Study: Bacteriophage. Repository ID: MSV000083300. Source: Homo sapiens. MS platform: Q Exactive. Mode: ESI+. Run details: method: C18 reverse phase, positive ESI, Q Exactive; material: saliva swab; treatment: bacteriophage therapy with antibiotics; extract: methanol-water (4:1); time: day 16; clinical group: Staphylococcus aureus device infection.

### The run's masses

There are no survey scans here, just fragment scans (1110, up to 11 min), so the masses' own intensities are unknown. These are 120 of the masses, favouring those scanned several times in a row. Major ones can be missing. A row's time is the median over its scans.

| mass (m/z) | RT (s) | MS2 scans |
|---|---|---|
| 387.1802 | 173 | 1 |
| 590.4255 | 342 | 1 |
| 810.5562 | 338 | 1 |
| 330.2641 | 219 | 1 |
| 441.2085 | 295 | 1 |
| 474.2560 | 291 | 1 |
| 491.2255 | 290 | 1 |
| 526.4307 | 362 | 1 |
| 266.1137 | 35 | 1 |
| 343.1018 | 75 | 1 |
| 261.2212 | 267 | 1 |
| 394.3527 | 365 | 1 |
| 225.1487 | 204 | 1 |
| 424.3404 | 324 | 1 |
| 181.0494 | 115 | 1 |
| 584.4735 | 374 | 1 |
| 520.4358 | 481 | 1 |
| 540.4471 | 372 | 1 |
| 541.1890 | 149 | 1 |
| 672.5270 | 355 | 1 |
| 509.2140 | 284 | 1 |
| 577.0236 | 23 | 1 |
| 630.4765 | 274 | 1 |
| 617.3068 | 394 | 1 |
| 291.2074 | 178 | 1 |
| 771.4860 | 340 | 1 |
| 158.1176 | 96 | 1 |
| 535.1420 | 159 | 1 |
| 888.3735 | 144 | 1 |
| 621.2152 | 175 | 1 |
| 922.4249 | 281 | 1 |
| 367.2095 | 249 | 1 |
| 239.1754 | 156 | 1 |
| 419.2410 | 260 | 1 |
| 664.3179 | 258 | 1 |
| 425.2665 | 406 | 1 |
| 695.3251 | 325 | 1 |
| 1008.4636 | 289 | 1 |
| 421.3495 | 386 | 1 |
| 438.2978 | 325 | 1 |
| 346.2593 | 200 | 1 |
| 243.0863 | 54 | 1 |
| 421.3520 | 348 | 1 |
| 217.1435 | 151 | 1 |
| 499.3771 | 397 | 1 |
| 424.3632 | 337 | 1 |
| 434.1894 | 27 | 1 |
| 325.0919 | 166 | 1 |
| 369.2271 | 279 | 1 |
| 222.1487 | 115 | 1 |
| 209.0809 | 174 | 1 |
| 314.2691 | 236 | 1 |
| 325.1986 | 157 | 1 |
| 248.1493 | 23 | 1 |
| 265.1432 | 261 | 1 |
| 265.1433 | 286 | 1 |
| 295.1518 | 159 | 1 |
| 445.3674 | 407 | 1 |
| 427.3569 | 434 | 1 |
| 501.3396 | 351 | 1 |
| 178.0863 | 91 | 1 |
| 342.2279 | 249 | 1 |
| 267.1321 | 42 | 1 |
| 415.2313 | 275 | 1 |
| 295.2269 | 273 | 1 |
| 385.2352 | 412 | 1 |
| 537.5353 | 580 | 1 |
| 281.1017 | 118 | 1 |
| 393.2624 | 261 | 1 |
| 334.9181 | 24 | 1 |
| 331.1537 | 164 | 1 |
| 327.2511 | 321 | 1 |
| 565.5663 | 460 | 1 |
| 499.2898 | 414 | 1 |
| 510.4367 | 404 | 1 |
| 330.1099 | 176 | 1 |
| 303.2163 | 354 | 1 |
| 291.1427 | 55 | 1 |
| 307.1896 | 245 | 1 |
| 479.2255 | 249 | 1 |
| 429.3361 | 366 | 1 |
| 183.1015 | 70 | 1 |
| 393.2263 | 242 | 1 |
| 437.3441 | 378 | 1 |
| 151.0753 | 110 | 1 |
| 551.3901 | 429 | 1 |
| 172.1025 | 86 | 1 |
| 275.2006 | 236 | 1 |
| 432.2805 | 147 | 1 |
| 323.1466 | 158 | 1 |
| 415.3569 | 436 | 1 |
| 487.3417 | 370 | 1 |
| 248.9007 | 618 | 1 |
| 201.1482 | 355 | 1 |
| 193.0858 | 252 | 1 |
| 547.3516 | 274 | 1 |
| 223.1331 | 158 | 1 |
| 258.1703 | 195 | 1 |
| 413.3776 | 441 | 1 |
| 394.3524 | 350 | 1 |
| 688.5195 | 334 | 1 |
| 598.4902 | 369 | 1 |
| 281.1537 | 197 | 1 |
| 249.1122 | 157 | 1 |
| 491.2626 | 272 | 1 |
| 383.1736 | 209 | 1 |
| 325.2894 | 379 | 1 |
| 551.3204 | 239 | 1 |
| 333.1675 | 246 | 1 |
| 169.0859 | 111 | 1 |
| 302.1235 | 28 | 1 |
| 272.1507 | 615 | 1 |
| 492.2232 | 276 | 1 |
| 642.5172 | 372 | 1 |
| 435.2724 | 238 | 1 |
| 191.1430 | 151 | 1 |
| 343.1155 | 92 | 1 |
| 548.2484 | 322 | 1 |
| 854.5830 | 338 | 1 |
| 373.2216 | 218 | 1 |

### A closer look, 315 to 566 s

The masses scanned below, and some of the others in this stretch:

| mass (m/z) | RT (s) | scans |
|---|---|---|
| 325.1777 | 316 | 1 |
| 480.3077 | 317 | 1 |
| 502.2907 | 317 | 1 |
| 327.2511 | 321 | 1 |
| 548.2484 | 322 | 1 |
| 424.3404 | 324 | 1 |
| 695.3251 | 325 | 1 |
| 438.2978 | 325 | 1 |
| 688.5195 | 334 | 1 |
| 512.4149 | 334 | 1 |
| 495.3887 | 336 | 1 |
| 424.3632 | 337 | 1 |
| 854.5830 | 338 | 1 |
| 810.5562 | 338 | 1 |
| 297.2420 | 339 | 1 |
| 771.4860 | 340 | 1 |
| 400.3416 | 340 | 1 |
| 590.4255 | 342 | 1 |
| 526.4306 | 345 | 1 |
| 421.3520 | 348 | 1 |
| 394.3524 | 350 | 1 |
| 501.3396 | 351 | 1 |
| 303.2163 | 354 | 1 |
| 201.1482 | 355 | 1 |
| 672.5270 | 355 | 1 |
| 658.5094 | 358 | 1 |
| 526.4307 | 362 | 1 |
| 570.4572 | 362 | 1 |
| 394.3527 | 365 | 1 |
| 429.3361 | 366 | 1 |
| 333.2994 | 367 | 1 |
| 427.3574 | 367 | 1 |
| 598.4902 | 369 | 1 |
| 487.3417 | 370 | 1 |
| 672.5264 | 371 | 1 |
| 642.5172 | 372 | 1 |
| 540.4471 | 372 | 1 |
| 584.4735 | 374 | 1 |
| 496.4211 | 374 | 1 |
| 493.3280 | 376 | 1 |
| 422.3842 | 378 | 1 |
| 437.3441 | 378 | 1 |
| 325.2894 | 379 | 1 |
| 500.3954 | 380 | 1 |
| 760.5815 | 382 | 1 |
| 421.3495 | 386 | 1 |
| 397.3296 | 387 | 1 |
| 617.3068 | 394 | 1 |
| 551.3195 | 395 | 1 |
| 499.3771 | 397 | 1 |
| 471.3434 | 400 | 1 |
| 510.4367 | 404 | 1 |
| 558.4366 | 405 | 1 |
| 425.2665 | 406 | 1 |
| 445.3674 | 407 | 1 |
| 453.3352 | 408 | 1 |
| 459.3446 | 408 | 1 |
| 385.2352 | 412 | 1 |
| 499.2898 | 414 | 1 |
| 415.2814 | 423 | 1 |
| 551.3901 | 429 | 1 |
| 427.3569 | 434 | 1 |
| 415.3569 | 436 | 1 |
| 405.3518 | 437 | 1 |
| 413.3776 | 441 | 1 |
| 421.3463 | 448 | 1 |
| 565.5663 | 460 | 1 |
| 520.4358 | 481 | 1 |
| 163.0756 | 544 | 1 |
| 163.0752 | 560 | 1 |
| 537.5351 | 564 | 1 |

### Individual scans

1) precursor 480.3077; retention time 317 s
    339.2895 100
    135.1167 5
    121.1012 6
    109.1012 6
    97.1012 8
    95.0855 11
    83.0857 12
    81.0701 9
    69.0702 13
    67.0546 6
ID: lysophosphatidylethanolamine; LPE 18:1; C23H46NO7P; [M+H]+.
Peak assignments:
67.0546 C5H7+
69.0702 C5H9+
81.0701 C6H9+
83.0857 C6H11+
95.0855 C7H11+
97.1012 C7H13+
109.1012 C8H13+
121.1012 C9H13+
135.1167 C10H15+
339.2895 C21H39O3+ (C2H8NO4P lost)

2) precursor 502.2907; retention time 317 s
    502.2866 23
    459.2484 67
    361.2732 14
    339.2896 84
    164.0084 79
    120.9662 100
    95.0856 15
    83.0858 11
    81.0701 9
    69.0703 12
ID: Comes out with scan 1, and together they fit one molecule, C23H46NO7P, as [M+H]+ there and [M+Na]+ here. That would make the ion C23H46NNaO7P+.
Peak assignments:
69.0703 C5H9+
81.0701 C6H9+
83.0858 C6H11+
95.0856 C7H11+
164.0084 C2H8NNaO4P+
339.2896 C21H39O3+ (C2H7NNaO4P lost)
459.2484 C21H41NaO7P+ (C2H5N lost)
502.2866 precursor

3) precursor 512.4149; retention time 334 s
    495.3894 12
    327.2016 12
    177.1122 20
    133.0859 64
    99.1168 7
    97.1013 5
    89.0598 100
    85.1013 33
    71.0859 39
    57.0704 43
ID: [M+NH4]+ of C26H54O8; a weak lead is Dodecylheptaglycol, CCCCCCCCCCCCOCCOCCOCCOCCOCCOCCOCCO or something close to it. (p = 0.54).
Peak assignments:
57.0704 C4H9+
71.0859 C5H11+
85.1013 C6H13+
89.0598 C4H9O2+
97.1013 C7H13+
99.1168 C7H15+
133.0859 C6H13O3+
177.1122 C8H17O4+
327.2016 C14H31O8+ (C12H27N lost)
495.3894 C26H55O8+ (NH3 lost)

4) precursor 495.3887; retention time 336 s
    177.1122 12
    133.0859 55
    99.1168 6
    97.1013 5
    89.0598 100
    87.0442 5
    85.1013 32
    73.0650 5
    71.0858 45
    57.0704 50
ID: Elutes with scan 3, and together they fit one molecule, C26H54O8, as [M+NH4]+ there and [M+H]+ here. The ion is then C26H55O8+.
Peak assignments:
57.0704 C4H9+
71.0858 C5H11+
73.0650 C4H9O+
85.1013 C6H13+
87.0442 C4H7O2+
89.0598 C4H9O2+
97.1013 C7H13+
99.1168 C7H15+
133.0859 C6H13O3+
177.1122 C8H17O4+

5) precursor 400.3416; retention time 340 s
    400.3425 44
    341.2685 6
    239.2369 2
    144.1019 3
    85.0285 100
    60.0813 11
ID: Ion formula C23H46NO4+; adduct and structure open. (p = 1.00).
Peak assignments:
60.0813 C3H10N+
85.0285 C4H5O2+
341.2685 C20H37O4+ (C3H9N lost)
400.3425 precursor

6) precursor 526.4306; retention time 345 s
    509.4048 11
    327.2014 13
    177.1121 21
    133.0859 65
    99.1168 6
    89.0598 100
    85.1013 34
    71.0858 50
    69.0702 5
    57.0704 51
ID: [M+NH4]+ of C27H56O8; a weak lead is CCCCCCCCCCCCCOCCOCCOCCOCCOCCOCCOCCO or something close to it. (p = 0.69).
Peak assignments:
57.0704 C4H9+
69.0702 C5H9+
71.0858 C5H11+
85.1013 C6H13+
99.1168 C7H15+
327.2014 C14H31O8+ (C13H29N lost)
509.4048 C27H57O8+ (NH3 lost)

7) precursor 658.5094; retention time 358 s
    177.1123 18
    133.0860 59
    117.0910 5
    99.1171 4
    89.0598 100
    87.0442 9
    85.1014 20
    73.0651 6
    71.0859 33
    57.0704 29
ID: [M+NH4]+ of C33H68O11; a weak lead is C13-Alcohol-10-ethoxylate, CCCCCCCCCCCCCOCCOCCOCCOCCOCCOCCOCCOCCOCCOCCO or something close to it. (p = 0.53).
Peak assignments:
57.0704 C4H9+
71.0859 C5H11+
73.0651 C4H9O+
85.1014 C6H13+
87.0442 C4H7O2+
89.0598 C4H9O2+
117.0910 C6H13O2+
133.0860 C6H13O3+
177.1123 C8H17O4+
Possible structures for C33H68O11 [M+NH4]+ (probability):
C13-Alcohol-10-ethoxylate, CCCCCCCCCCCCCOCCOCCOCCOCCOCCOCCOCCOCCOCCOCCO, p=38%
CC(C)CCCCCCCCCCOCCOCCOCCOCCOCCOCCOCCOCCOCCOCCO, p=4%
something else, p=58%

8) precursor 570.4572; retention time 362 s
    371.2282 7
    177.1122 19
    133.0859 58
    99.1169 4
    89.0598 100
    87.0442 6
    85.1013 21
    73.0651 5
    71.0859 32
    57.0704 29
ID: [M+NH4]+ of C29H60O9; a weak lead is CCCCCCCCCCCCCOCCOCCOCCOCCOCCOCCOCCOCCO or something close to it. (p = 0.52).
Peak assignments:
57.0704 C4H9+
71.0859 C5H11+
73.0651 C4H9O+
85.1013 C6H13+
87.0442 C4H7O2+
89.0598 C4H9O2+
99.1169 C7H15+
133.0859 C6H13O3+
177.1122 C8H17O4+
371.2282 C16H35O9+ (C13H29N lost)
Possible structures for C29H60O9 [M+NH4]+ (probability):
CCCCCCCCCCCCCOCCOCCOCCOCCOCCOCCOCCOCCO, p=41%
CC(C)CCCCCCCCCCOCCOCCOCCOCCOCCOCCOCCOCCO, p=10%
something else, p=49%

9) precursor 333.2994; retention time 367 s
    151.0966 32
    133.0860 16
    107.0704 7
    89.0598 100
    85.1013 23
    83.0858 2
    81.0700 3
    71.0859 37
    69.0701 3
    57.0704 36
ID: [M+H]+ of C19H40O4; a weak lead is 2-[2-(2-tridecoxyethoxy)ethoxy]ethanol, CCCCCCCCCCCCCOCCOCCOCCO or something close to it. (p = 0.64).
Peak assignments:
57.0704 C4H9+
71.0859 C5H11+
85.1013 C6H13+
107.0704 C4H11O3+
151.0966 C6H15O4+ (C13H26 lost)

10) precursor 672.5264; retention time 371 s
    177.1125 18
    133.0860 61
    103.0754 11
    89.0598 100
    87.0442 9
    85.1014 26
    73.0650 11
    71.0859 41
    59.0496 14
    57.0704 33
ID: [M+NH4]+ of C34H70O11; a weak lead is CCCCCCCCCCCCCCOCCOCCOCCOCCOCCOCCOCCOCCOCCOCCO or something close to it. (p = 0.58). Likely class: Organooxygen compounds.
Peak assignments:
57.0704 C4H9+
59.0496 C3H7O+
71.0859 C5H11+
73.0650 C4H9O+
85.1014 C6H13+
87.0442 C4H7O2+
89.0598 C4H9O2+
103.0754 C5H11O2+
133.0860 C6H13O3+
177.1125 C8H17O4+

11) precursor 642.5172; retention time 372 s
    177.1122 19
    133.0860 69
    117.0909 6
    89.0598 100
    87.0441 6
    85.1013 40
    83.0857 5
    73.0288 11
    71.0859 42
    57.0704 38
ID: Level 3: related to the [M+NH4]+ ion of Polidocanol, CCCCCCCCCCCCOCCOCCOCCOCCOCCOCCOCCOCCOCCO, with +C3H6 (+42.0470 Da). Ion C33H72NO10+, neutral C33H68O10. Most simply C3H6 more (longer chain), position undetermined. The link is tentative.
Peak assignments:
57.0704 C4H9+
71.0859 C5H11+
83.0857 C6H11+
85.1013 C6H13+
87.0441 C4H7O2+
89.0598 C4H9O2+
117.0909 C6H13O2+
133.0860 C6H13O3+
177.1122 C8H17O4+

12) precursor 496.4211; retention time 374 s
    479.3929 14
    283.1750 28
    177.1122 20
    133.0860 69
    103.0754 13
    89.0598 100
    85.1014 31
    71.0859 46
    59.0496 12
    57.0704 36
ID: [M+NH4]+ of C26H54O7; a weak lead is 3,6,9,12,15,18-Hexaoxadotriacontan-1-ol, CCCCCCCCCCCCCCOCCOCCOCCOCCOCCOCCO or something close to it. (p = 0.57). Likely class: Organooxygen compounds.
Peak assignments:
57.0704 C4H9+
59.0496 C3H7O+
71.0859 C5H11+
85.1014 C6H13+
103.0754 C5H11O2+
283.1750 C12H27O7+
479.3929 C26H55O7+ (NH3 lost)

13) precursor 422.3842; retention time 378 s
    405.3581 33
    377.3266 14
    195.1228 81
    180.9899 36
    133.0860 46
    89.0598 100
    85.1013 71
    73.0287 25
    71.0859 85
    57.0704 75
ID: Likely formula C23H48O5 ([M+NH4]+, ion C23H52NO5+). (p = 0.94). Likely class: Organooxygen compounds.
Peak assignments:
57.0704 C4H9+
71.0859 C5H11+
73.0287 C3H5O2+
85.1013 C6H13+
195.1228 C8H19O5+
377.3266 C21H45O5+ (C2H7N lost)
405.3581 C23H49O5+ (NH3 lost)
Possible structures for C23H48O5 [M+NH4]+ (probability):
2-[2-[2-(2-pentadecoxyethoxy)ethoxy]ethoxy]ethanol, CCCCCCCCCCCCCCCOCCOCCOCCOCCO, p=62%
something else, p=38%

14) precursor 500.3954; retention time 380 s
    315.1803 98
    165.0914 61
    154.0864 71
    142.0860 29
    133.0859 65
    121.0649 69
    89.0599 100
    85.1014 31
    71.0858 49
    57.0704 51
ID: Ion formula C28H54NO6+; adduct and structure open. (p = 0.96). Likely class: Benzene and substituted derivatives.
Peak assignments:
57.0704 C4H9+
71.0858 C5H11+
85.1014 C6H13+
121.0649 C8H9O+
154.0864 C8H12NO2+
165.0914 C10H13O2+
315.1803 C16H27O6+ (C12H27N lost)

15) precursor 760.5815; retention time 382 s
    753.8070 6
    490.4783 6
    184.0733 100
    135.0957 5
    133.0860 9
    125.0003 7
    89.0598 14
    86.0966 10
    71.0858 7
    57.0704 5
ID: PC 34:1, C42H82NO8P, [M+H]+; phosphatidylcholine by its class-specific fragments.
Peak assignments:
57.0704 C4H9+
71.0858 C5H11+
86.0966 C5H12N+
125.0003 C2H6O4P+
184.0733 C5H15NO4P+

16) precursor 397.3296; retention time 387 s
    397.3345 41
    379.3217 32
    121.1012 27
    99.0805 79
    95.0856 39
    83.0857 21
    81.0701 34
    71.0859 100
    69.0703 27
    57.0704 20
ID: Formula C24H44O4 ([M+H]+), rings plus double bonds: 3. No structure assigned.
Peak assignments:
57.0704 C4H9+
69.0703 C5H9+
71.0859 C5H11+
81.0701 C6H9+
83.0857 C6H11+
95.0856 C7H11+
99.0805 C6H11O+
121.1012 C9H13+
379.3217 C24H43O3+ (H2O lost)
397.3345 precursor

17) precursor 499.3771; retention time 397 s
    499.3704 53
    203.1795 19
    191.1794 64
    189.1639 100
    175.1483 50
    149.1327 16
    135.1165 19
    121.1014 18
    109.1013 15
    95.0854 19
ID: [M+H]+ of C32H50O4. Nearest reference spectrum Ursolic acid 3-acetate, CC(=O)OC1CCC2(C)C(CCC3(C)C2CC=C2C4C(C)C(C)CCC4(C(=O)O)CCC23C)C1(C)C; the fit is partial, so an isomer is as likely. Ambiguous: Oleanolic acid 3-acetate (CC(=O)OC1CCC2(C)C(CCC3(C)C2CC=C2C4CC(C)(C)CCC4(C(=O)O)CCC23C)C1(C)C) fits too.
Peak assignments:
95.0854 C7H11+
109.1013 C8H13+
121.1014 C9H13+
135.1165 C10H15+
149.1327 C11H17+
175.1483 C13H19+
189.1639 C14H21+
191.1794 C14H23+
203.1795 C15H23+

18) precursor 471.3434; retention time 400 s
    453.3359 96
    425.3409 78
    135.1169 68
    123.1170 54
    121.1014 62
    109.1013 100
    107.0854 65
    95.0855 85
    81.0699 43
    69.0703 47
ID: By mass alone: 135.1169 C10H15+, 123.1170 C9H15+, 121.1014 C9H13+, 109.1013 C8H13+, 107.0854 C8H11+, 95.0855 C7H11+, 81.0699 C6H9+, 69.0703 C5H9+. Candidate ion formulas, none certain: C28H48NaO4+, score 0.13. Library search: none. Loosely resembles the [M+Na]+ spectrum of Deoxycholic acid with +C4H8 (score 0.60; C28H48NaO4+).

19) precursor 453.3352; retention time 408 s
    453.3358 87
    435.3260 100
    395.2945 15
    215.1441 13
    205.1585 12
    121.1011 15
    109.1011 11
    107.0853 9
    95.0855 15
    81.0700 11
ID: Ion formula C30H45O3+; adduct and structure open. (p = 1.00).
Peak assignments:
81.0700 C6H9+
95.0855 C7H11+
107.0853 C8H11+
109.1011 C8H13+
121.1011 C9H13+
205.1585 C14H21O+
215.1441 C15H19O+
395.2945 C27H39O2+ (C3H6O lost)
435.3260 C30H43O2+ (H2O lost)
453.3358 precursor

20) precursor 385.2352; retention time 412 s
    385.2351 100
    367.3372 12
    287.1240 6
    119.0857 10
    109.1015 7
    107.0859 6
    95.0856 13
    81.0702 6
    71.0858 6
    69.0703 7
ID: Likely formula C22H34O4 ([M+Na]+, ion C22H34NaO4+). (p = 0.91).
Peak assignments:
69.0703 C5H9+
71.0858 C5H11+
81.0702 C6H9+
95.0856 C7H11+
107.0859 C8H11+
109.1015 C8H13+
119.0857 C9H11+
385.2351 precursor
Possible structures for C22H34O4 [M+Na]+ (probability):
Diheptyl phthalate, CCCCCCCOC(=O)c1ccccc1C(=O)OCCCCCCC, p=24%
diheptyl benzene-1,4-dicarboxylate, CCCCCCCOC(=O)c1ccc(C(=O)OCCCCCCC)cc1, p=8%
bis(2-methylhexyl) benzene-1,4-dicarboxylate, CCCCC(C)COC(=O)c1ccc(C(=O)OCC(C)CCCC)cc1, p=7%
bis(5-methylhexyl) benzene-1,4-dicarboxylate, CC(C)CCCCOC(=O)c1ccc(C(=O)OCCCCC(C)C)cc1, p=5%
bis(5-methylhexyl) benzene-1,3-dicarboxylate, CC(C)CCCCOC(=O)c1cccc(C(=O)OCCCCC(C)C)c1, p=4%
something else, p=52%

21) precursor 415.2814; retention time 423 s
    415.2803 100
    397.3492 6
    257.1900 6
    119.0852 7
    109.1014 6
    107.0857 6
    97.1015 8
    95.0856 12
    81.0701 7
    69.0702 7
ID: Likely formula C24H40O4 ([M+Na]+, ion C24H40NaO4+). (p = 0.92).
Peak assignments:
69.0702 C5H9+
81.0701 C6H9+
95.0856 C7H11+
97.1015 C7H13+
107.0857 C8H11+
109.1014 C8H13+
119.0852 C9H11+
257.1900 C18H25O+
415.2803 precursor

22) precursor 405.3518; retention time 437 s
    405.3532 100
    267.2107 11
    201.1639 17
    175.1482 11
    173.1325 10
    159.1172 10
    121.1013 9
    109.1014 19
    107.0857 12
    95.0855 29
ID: Ion formula C30H45+; adduct and structure open. (p = 0.94).
Peak assignments:
95.0855 C7H11+
107.0857 C8H11+
109.1014 C8H13+
121.1013 C9H13+
159.1172 C12H15+
173.1325 C13H17+
175.1482 C13H19+
201.1639 C15H21+
267.2107 C20H27+ (C10H18 lost)
405.3532 precursor

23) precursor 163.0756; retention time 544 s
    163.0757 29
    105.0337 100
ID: Likely formula C10H10O2 ([M+H]+, ion C10H11O2+). (p = 0.85).
Peak assignments:
105.0337 C7H5O+ (C3H6O lost)
163.0757 precursor
Possible structures for C10H10O2 [M+H]+ (probability):
Allyl benzoate, C=CCOC(=O)c1ccccc1, p=33%
Benzoylacetone, CC(=O)CC(=O)c1ccccc1, p=9%
1-(7-methoxycyclohepta-1,3,4,6-tetraen-1-yl)ethanone, COC1=CC=C=CC=C1C(C)=O, p=6%
something else, p=52%

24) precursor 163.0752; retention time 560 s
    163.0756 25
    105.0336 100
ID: Likely formula C10H10O2 ([M+H]+, ion C10H11O2+). (p = 0.90).
Peak assignments:
105.0336 C7H5O+ (C3H6O lost)
163.0756 precursor

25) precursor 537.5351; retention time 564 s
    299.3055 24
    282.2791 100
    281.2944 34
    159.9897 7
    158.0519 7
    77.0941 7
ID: [M+H]+ of C34H68N2O2; probably N-[2-(hexadecanoylamino)ethyl]hexadecanamide, CCCCCCCCCCCCCCCC(=O)NCCNC(=O)CCCCCCCCCCCCCCC or a near isomer. (p = 0.72). Likely class: Fatty Acyls.
Peak assignments:
281.2944 C18H37N2+
282.2791 C18H36NO+
299.3055 C18H39N2O+

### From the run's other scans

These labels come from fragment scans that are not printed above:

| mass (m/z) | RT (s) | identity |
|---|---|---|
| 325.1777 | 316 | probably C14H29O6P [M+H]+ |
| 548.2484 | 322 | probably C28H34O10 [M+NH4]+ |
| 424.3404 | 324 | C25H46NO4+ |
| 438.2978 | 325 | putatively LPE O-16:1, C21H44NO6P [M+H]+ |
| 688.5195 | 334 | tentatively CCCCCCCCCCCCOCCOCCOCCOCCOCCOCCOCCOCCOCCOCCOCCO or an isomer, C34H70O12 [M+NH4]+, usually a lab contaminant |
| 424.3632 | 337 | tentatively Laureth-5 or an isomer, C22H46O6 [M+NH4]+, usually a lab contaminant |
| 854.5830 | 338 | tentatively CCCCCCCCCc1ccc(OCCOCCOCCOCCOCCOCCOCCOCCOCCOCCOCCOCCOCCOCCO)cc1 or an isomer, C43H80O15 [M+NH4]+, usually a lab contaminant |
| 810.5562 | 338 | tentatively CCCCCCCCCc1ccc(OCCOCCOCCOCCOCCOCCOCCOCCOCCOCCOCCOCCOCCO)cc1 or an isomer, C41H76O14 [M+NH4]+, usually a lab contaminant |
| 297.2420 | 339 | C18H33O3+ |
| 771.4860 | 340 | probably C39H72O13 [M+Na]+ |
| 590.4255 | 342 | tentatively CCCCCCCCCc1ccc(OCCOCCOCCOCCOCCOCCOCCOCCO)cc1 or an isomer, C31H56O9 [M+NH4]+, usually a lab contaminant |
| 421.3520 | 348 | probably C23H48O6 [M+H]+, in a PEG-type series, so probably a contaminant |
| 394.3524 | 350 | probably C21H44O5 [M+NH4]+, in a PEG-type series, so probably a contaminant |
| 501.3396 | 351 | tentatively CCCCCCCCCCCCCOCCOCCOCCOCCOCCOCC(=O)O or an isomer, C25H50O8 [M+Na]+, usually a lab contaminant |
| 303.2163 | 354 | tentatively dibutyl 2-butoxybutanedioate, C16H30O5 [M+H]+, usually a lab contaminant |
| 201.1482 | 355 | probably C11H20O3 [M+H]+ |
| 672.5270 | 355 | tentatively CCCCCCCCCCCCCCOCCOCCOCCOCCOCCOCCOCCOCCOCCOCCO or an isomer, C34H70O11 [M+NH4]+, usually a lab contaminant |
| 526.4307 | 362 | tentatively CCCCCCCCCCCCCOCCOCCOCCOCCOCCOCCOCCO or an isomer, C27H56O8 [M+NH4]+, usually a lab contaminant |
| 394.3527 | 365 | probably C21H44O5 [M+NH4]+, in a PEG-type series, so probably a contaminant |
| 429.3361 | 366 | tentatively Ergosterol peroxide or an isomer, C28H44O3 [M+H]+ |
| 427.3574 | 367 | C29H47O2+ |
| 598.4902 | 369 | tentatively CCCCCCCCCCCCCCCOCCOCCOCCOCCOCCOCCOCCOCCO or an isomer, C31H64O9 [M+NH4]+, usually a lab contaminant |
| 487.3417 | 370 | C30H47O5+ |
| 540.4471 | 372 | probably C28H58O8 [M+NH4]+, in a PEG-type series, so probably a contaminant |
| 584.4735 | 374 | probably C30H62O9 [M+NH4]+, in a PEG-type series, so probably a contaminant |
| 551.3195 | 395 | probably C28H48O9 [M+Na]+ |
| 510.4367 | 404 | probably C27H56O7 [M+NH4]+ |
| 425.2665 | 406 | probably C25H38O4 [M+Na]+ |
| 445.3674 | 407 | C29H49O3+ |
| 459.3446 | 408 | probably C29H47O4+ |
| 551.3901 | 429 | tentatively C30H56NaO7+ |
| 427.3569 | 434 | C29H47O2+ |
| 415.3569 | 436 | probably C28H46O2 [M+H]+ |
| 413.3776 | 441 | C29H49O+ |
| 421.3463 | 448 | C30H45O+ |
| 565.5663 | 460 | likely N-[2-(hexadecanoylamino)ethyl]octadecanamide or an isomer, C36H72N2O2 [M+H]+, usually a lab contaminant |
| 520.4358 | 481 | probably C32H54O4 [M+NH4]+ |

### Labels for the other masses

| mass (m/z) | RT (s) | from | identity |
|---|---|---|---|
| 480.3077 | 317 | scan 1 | LPE 18:1, C23H46NO7P [M+H]+ |
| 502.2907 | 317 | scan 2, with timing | probably [M+Na]+ of the molecule that gives 480.3077 (LPE 18:1) |
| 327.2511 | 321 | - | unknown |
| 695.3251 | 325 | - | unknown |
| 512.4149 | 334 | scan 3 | tentatively Dodecylheptaglycol or an isomer, C26H54O8 [M+NH4]+, usually a lab contaminant |
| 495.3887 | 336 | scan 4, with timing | probably [M+H]+ of the molecule that gives 512.4149 (tentatively Dodecylheptaglycol or an isomer), usually a lab contaminant |
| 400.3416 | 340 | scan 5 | C23H46NO4+ |
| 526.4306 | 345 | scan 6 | tentatively CCCCCCCCCCCCCOCCOCCOCCOCCOCCOCCOCCO or an isomer, C27H56O8 [M+NH4]+, usually a lab contaminant |
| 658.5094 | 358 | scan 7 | tentatively C13-Alcohol-10-ethoxylate or an isomer, C33H68O11 [M+NH4]+, usually a lab contaminant |
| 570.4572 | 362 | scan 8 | tentatively CCCCCCCCCCCCCOCCOCCOCCOCCOCCOCCOCCOCCO or an isomer, C29H60O9 [M+NH4]+, usually a lab contaminant |
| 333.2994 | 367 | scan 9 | tentatively 2-[2-(2-tridecoxyethoxy)ethoxy]ethanol or an isomer, C19H40O4 [M+H]+, usually a lab contaminant |
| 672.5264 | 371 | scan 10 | tentatively CCCCCCCCCCCCCCOCCOCCOCCOCCOCCOCCOCCOCCOCCOCCO or an isomer, C34H70O11 [M+NH4]+, usually a lab contaminant |
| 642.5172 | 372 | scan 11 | probably C33H68O10 [M+NH4]+, in a PEG-type series, so probably a contaminant |
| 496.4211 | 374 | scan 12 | tentatively 3,6,9,12,15,18-Hexaoxadotriacontan-1-ol or an isomer, C26H54O7 [M+NH4]+, usually a lab contaminant |
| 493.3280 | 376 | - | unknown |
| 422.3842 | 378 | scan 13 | probably C23H48O5 [M+NH4]+, in a PEG-type series, so probably a contaminant |
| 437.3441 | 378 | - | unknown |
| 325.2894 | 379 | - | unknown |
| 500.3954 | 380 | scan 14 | C28H54NO6+, in a PEG-type series, so probably a contaminant |
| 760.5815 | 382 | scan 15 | PC 34:1, C42H82NO8P [M+H]+ |
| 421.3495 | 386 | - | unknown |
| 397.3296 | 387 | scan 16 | probably C24H44O4 [M+H]+ |
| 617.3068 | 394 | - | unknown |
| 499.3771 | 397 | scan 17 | tentatively Ursolic acid 3-acetate or an isomer, C32H50O4 [M+H]+ |
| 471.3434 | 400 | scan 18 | unknown |
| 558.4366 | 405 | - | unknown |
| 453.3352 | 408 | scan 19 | C30H45O3+ |
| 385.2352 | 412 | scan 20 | probably C22H34O4 [M+Na]+ |
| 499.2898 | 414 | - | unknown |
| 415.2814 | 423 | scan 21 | probably C24H40O4 [M+Na]+ |
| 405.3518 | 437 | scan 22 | C30H45+ |
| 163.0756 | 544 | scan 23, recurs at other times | probably C10H10O2 [M+H]+ (perhaps background, or a peak's tail) |
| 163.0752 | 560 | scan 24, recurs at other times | probably C10H10O2 [M+H]+ (perhaps background, or a peak's tail) |
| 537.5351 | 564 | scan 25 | likely N-[2-(hexadecanoylamino)ethyl]hexadecanamide or an isomer, C34H68N2O2 [M+H]+, usually a lab contaminant |

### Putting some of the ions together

- At 317 s, 2 masses probably come from one molecule, LPE 18:1 (C23H46NO7P): 480.3077 [M+H]+ and 502.2907 [M+Na]+.
- At 334 s, 2 masses probably come from one molecule, tentatively Dodecylheptaglycol or an isomer (C26H54O8), usually a lab contaminant: 512.4149 [M+NH4]+ and 495.3887 [M+H]+.